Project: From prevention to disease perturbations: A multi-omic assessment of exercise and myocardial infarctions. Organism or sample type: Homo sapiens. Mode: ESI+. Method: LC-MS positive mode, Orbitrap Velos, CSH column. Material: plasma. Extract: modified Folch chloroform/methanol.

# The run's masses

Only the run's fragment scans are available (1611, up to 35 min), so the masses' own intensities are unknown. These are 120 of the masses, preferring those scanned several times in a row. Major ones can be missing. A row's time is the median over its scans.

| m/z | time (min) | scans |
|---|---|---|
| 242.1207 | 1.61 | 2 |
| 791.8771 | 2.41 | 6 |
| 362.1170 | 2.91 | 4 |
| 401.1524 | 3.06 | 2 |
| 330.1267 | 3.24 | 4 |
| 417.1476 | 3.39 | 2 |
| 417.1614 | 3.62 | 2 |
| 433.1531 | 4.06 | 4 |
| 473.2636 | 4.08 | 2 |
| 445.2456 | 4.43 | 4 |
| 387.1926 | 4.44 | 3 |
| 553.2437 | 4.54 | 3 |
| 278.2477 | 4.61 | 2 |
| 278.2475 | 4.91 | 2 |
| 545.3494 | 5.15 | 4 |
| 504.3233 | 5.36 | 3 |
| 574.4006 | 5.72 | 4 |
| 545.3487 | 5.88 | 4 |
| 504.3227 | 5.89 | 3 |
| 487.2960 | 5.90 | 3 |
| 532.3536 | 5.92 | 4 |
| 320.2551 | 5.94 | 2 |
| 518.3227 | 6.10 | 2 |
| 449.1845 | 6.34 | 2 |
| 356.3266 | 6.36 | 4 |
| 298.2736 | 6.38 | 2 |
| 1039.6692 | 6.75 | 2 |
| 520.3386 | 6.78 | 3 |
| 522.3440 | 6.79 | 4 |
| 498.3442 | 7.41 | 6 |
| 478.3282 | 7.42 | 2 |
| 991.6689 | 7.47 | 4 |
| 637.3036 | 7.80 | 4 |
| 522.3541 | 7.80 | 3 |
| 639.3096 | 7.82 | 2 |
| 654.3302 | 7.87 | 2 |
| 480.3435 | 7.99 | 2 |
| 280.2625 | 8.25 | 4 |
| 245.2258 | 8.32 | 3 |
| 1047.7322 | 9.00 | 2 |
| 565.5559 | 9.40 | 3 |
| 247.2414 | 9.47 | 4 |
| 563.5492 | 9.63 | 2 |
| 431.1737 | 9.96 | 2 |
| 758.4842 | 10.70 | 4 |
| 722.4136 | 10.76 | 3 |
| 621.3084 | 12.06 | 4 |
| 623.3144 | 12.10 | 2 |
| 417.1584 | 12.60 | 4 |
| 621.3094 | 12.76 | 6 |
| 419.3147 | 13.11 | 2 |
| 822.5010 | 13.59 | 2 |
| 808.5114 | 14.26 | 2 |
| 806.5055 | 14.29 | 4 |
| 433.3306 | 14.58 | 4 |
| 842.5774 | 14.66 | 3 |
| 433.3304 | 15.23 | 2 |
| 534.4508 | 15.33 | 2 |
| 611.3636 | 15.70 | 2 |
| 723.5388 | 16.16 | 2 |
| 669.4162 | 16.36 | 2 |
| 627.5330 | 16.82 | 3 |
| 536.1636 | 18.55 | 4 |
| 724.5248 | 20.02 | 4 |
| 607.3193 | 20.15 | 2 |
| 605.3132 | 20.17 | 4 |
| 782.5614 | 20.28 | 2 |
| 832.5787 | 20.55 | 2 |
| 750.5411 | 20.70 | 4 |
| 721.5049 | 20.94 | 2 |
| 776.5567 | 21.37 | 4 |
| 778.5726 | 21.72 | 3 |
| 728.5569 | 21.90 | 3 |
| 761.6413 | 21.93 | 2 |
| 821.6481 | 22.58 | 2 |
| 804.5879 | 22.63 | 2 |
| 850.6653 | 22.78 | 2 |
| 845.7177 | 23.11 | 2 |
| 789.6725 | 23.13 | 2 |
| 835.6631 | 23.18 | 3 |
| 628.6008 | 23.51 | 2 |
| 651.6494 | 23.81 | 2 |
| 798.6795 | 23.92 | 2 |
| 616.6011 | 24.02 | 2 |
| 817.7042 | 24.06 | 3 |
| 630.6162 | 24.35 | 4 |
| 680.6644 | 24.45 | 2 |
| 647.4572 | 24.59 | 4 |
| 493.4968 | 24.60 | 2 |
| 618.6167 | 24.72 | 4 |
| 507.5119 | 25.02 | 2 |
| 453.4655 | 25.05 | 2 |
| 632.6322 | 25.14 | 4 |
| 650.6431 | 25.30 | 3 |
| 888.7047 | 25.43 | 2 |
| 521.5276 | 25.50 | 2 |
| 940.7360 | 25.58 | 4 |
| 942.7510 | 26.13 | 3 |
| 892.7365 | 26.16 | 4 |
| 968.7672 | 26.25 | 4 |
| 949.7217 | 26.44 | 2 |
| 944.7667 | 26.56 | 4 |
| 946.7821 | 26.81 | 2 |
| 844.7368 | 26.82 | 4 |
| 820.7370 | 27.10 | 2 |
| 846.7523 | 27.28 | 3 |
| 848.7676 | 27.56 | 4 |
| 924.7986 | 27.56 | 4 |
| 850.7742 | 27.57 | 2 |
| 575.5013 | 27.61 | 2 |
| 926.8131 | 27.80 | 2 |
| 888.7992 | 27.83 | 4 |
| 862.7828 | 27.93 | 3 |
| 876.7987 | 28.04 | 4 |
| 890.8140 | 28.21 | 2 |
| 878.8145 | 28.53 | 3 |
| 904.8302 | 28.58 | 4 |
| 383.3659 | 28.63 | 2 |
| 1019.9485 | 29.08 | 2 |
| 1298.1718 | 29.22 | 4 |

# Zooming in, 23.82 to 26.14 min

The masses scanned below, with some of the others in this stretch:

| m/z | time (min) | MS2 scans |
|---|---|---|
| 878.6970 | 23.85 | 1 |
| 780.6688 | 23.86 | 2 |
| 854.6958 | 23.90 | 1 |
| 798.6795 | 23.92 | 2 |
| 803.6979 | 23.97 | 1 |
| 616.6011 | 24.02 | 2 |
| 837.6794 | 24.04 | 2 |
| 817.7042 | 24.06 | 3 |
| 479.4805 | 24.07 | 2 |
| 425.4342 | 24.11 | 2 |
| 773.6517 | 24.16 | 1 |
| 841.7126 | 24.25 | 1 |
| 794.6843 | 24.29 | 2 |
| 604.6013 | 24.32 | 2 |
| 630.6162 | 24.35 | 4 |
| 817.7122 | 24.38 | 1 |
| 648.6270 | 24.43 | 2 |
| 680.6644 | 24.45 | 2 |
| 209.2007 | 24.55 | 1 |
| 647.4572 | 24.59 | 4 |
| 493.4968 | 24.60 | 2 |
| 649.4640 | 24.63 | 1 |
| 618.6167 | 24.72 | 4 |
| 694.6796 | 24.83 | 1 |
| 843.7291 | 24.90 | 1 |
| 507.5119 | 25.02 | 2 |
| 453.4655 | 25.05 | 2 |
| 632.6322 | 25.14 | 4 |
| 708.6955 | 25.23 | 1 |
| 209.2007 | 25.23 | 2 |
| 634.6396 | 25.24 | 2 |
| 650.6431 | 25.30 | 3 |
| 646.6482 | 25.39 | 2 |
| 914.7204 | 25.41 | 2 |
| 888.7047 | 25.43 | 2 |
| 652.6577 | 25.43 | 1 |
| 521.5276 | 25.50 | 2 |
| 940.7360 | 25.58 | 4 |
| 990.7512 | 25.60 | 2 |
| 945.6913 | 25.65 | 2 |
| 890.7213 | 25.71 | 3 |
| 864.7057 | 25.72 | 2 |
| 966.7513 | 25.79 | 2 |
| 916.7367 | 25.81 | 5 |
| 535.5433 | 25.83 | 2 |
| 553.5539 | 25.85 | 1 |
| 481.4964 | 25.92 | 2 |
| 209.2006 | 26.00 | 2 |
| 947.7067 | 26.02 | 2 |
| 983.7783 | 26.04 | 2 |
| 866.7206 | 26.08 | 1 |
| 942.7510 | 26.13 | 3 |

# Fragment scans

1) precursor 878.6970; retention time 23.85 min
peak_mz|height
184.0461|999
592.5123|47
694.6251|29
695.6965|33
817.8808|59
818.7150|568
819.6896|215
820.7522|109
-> Best ion formula, uncertain: C52H97NO7P+. This scan alone may not settle the call.

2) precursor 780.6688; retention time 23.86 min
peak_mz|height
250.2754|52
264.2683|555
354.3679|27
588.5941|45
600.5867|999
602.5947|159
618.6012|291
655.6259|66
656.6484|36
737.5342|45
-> The ion is C47H90NO7+. This scan alone may not settle the call.

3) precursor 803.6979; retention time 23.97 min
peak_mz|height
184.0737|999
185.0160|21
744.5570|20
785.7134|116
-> Likely formula C46H95N2O6P ([M+H]+, ion C46H96N2O6P+).

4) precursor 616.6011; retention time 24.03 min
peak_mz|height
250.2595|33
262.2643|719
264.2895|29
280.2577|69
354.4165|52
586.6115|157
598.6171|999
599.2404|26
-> The ion is C41H78NO2+. This scan alone may not settle the call. Some main peaks are unassigned, so the spectrum may be mixed.

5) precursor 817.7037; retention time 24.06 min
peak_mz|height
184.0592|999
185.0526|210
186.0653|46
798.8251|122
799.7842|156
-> Best ion formula, uncertain: C47H96N2O6P+. The selected precursor is its M+2 isotope peak.

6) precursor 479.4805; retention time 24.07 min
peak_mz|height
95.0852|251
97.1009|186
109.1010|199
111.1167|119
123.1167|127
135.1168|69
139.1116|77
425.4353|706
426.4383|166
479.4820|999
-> Assigned ions: 425.4353 C28H57O2+, 95.0852 C7H11+. Best ion formula, uncertain: C32H63O2+.

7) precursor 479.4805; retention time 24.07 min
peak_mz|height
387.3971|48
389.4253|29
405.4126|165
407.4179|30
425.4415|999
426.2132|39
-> Best ion formula, uncertain: C32H63O2+. This ion alone may not settle the call. Some main peaks are unassigned, so the spectrum may be mixed.

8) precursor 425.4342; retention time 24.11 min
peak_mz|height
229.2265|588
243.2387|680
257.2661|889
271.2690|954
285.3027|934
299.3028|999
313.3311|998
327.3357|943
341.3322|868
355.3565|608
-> Best ion formula, uncertain: C28H57O2+. Some main peaks are unassigned, so the spectrum may be mixed.

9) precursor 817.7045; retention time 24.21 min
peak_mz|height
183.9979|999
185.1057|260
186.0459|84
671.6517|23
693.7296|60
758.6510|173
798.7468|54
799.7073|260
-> Best ion formula, uncertain: C55H93O4+. Some main peaks are unassigned, so the spectrum may be mixed.

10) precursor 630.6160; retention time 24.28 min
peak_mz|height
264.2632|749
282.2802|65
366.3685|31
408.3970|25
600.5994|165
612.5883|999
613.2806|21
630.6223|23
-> Best ion formula, uncertain: C42H80NO2+.

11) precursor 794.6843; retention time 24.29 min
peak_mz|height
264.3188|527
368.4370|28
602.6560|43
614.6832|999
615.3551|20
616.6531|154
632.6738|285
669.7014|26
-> The ion is C48H92NO7+. This scan alone may not settle the call.

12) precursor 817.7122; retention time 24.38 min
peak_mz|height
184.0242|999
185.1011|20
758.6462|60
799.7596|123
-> Best ion formula, uncertain: C47H98N2O6P+. This scan alone may not settle the call.

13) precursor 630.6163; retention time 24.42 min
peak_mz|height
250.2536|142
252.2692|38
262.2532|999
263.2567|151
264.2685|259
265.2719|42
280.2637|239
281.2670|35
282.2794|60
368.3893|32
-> Fragments: 280.2637 C18H34NO+, 264.2685 C18H34N+, 262.2532 C18H32N+. Tentatively the lipid Cer 42:2;O2 (C42H81NO3, [M+H-H2O]+).

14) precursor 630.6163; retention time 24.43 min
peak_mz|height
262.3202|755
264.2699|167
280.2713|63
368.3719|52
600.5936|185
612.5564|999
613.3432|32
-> Best ion formula, uncertain: C42H80NO2+. This scan alone may not settle the call. Some main peaks are unassigned, so the spectrum may be mixed.

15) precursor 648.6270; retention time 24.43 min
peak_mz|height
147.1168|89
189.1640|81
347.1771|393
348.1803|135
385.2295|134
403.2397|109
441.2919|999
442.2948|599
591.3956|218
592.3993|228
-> The ion is C42H82NO3+. This scan alone may not settle the call.

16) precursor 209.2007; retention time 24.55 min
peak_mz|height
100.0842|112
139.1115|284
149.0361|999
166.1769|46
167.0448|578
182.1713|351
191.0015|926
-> The ion is C13H25N2+. This scan alone may not settle the call. Some main peaks are unassigned, so the spectrum may be mixed.

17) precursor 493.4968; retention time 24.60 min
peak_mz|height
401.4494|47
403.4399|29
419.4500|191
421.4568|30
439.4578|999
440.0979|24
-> Best ion formula, uncertain: C33H65O2+. This scan alone may not settle the call.

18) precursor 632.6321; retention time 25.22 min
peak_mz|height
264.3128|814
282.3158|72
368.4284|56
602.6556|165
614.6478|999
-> The ion is C42H82NO2+. This scan alone may not settle the call. Some main peaks are unassigned, so the spectrum may be mixed.

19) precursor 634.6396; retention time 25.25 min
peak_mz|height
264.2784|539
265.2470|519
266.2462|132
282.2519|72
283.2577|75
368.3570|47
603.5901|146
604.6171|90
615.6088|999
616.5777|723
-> Best ion formula, uncertain: C42H82NO2+. The selected precursor is its M+2 isotope peak.

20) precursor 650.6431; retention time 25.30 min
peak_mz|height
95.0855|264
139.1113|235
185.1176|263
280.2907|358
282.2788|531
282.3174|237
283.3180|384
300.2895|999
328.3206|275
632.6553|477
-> Fragment formulas: 300.2895 C18H38NO2+, 282.2788 C18H36NO+. Best ion formula, uncertain: C42H84NO3+.

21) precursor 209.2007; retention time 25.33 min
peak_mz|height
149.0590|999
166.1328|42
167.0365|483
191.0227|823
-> The ion is C13H25N2+. This scan alone may not settle the call. Some main peaks are unassigned, so the spectrum may be mixed.

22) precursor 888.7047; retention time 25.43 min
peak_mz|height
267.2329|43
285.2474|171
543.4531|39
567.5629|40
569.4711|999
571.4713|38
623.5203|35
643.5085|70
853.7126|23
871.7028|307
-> Best ion formula, uncertain: C57H94NO6+.

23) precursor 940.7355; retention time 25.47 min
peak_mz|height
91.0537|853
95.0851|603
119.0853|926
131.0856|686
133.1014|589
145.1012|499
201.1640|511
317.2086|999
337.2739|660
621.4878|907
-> Best ion formula, uncertain: C61H98NO6+. Likely class: Glycerolipids. This scan alone may not settle the call.

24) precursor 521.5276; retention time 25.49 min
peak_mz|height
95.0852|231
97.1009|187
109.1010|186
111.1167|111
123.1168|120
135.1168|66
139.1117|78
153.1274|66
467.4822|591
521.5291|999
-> Fragments with one fitting formula: 123.1168 C9H15+, 111.1167 C8H15+, 109.1010 C8H13+, 97.1009 C7H13+, 95.0852 C7H11+. Tentative formulas, best first: C35H69O2+ 0.89. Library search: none.

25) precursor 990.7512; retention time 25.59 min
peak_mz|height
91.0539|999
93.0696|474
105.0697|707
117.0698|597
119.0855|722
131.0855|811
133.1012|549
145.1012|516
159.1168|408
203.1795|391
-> Likely formula C65H96O6 ([M+NH4]+, ion C65H100NO6+).

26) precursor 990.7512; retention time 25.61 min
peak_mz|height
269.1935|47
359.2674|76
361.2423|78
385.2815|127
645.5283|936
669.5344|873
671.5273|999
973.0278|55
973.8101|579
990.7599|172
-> The ion is C65H100NO6+. This scan alone may not settle the call.

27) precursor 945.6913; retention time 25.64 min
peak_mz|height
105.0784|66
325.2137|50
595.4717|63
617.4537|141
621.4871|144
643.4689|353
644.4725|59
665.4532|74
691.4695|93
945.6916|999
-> Peaks explained: 643.4689 C41H64NaO4+, 325.2137 C20H30NaO2+. Best ion formula, uncertain: C61H94NaO6+.

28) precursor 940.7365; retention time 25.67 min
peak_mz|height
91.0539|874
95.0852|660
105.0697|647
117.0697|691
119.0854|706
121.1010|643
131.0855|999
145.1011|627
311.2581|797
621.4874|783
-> Best ion formula, uncertain: C61H98NO6+.

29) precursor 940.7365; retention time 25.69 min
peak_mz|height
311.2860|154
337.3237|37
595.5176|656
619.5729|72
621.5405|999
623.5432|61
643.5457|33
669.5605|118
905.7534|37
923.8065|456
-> Best ion formula, uncertain: C61H98NO6+. This scan alone may not settle the call.

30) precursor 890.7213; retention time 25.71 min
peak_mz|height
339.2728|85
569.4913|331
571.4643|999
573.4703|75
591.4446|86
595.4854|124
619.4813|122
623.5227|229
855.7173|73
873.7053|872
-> The ion is C57H96NO6+.

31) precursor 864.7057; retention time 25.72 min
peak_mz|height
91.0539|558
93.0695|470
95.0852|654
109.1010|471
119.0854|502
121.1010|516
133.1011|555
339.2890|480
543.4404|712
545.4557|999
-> Likely formula C55H90O6 ([M+NH4]+, ion C55H94NO6+). Likely class: Glycerolipids.

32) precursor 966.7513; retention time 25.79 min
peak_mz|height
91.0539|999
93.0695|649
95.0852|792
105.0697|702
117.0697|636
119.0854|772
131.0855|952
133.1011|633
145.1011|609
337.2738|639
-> Likely formula C63H96O6 ([M+NH4]+, ion C63H100NO6+). Likely class: Glycerolipids.

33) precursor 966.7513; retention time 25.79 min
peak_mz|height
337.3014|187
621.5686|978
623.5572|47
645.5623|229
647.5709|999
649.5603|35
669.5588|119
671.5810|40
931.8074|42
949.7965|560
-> Best ion formula, uncertain: C63H100NO6+.

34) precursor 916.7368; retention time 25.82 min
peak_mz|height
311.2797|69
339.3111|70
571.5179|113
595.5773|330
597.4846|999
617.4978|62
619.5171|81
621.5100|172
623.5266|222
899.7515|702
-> The ion is C59H98NO6+.

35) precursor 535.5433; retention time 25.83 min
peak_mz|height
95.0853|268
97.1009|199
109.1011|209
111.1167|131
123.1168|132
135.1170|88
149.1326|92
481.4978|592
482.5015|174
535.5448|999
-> Best ion formula, uncertain: C36H71O2+. This scan alone may not settle the call.
Ranked candidates for C36H70O2 [M+H]+:
- 4% octadecyl octadec-10-enoate, CCCCCCCC=CCCCCCCCCC(=O)OCCCCCCCCCCCCCCCCCC
- 3% tetradecyl (Z)-docos-13-enoate, CCCCCCCCC=CCCCCCCCCCCCC(=O)OCCCCCCCCCCCCCC
- 3% [(Z)-docos-13-enyl] tetradecanoate, CCCCCCCCC=CCCCCCCCCCCCCOC(=O)CCCCCCCCCCCCC
- 90% not listed

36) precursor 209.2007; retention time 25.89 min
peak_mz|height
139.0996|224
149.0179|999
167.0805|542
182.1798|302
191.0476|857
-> The ion is C13H25N2+. This scan alone may not settle the call. Some main peaks are unassigned, so the spectrum may be mixed.

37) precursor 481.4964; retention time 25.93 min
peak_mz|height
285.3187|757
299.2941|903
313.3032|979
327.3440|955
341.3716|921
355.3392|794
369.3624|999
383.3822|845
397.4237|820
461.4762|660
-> Best ion formula, uncertain: C32H65O2+. This scan alone may not settle the call. Some main peaks are unassigned, so the spectrum may be mixed.

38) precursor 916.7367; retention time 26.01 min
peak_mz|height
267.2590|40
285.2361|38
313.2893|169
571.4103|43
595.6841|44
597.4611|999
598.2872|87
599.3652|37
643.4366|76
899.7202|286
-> Best ion formula, uncertain: C59H98NO6+.

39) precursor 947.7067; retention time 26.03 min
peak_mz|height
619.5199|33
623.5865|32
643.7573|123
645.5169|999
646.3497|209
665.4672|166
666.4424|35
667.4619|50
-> Best ion formula, uncertain: C61H96NaO6+. This scan alone may not settle the call.

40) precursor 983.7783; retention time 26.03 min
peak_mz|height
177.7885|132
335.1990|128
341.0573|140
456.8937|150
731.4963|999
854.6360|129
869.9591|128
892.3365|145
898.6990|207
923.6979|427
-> Best ion formula, uncertain: C63H103N2O6+. This ion alone may not settle the call.

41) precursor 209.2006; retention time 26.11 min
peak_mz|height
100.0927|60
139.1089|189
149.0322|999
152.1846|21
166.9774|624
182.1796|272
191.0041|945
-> The ion is C13H25N2+. This scan alone may not settle the call. Some main peaks are unassigned, so the spectrum may be mixed.

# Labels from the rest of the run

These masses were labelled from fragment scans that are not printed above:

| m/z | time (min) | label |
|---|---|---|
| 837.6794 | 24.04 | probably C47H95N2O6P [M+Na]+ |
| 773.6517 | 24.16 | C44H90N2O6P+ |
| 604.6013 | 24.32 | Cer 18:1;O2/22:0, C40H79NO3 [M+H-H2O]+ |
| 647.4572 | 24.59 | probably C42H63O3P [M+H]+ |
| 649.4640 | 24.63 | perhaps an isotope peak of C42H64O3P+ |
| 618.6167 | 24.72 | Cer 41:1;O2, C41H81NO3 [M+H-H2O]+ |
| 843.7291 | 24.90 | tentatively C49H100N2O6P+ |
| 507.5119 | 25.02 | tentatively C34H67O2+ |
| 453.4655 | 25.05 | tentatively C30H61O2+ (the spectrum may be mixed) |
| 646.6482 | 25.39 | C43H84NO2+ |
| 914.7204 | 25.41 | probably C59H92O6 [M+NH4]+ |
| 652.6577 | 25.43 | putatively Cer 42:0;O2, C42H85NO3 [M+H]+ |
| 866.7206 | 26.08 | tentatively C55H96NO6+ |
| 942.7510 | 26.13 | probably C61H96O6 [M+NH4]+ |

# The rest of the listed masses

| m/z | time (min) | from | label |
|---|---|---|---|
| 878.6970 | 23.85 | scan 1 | tentatively C52H97NO7P+ |
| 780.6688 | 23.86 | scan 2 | probably C47H90NO7+ |
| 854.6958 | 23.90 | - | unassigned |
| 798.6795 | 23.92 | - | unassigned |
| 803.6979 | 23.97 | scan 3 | probably C46H95N2O6P [M+H]+ |
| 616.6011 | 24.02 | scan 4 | probably C41H78NO2+ (the spectrum may be mixed) |
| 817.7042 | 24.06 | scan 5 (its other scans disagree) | perhaps an isotope peak of C47H96N2O6P+ |
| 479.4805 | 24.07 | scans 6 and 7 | tentatively C32H63O2+ |
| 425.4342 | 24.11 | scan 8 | tentatively C28H57O2+ (the spectrum may be mixed) |
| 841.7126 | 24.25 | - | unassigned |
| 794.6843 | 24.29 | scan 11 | probably C48H92NO7+ |
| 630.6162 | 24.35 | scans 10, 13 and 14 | tentatively Cer 42:2;O2, C42H81NO3 [M+H-H2O]+ |
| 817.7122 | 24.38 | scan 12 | tentatively C47H98N2O6P+ |
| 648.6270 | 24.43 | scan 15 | probably C42H82NO3+ |
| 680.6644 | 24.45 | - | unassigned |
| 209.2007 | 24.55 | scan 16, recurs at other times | probably C13H25N2+ (the spectrum may be mixed) (perhaps background, or a peak's tail) |
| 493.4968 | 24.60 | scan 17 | tentatively C33H65O2+ |
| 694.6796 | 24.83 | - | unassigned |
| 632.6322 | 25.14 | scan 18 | probably C42H82NO2+ (the spectrum may be mixed) |
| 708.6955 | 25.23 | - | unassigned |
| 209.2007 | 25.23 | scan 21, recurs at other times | probably C13H25N2+ (the spectrum may be mixed) (perhaps background, or a peak's tail) |
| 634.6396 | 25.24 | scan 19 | perhaps an isotope peak of C42H82NO2+ |
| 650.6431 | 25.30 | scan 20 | tentatively C42H84NO3+ |
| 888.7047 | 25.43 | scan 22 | tentatively C57H94NO6+ |
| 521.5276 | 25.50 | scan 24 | unassigned |
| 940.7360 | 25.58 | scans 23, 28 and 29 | tentatively C61H98NO6+ |
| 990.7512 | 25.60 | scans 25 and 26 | probably C65H96O6 [M+NH4]+ |
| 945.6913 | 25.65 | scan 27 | tentatively C61H94NaO6+ |
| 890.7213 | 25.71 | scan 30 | probably C57H96NO6+ |
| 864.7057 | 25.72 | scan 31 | probably C55H90O6 [M+NH4]+ |
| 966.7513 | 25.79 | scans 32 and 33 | probably C63H96O6 [M+NH4]+ |
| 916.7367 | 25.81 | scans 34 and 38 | probably C59H98NO6+ |
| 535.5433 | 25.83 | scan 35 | tentatively C36H71O2+ |
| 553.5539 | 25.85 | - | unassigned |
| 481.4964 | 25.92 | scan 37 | tentatively C32H65O2+ (the spectrum may be mixed) |
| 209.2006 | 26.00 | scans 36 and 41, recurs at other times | probably C13H25N2+ (the spectrum may be mixed) (perhaps background, or a peak's tail) |
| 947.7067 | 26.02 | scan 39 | tentatively C61H96NaO6+ |
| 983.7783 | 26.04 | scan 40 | tentatively C63H103N2O6+ |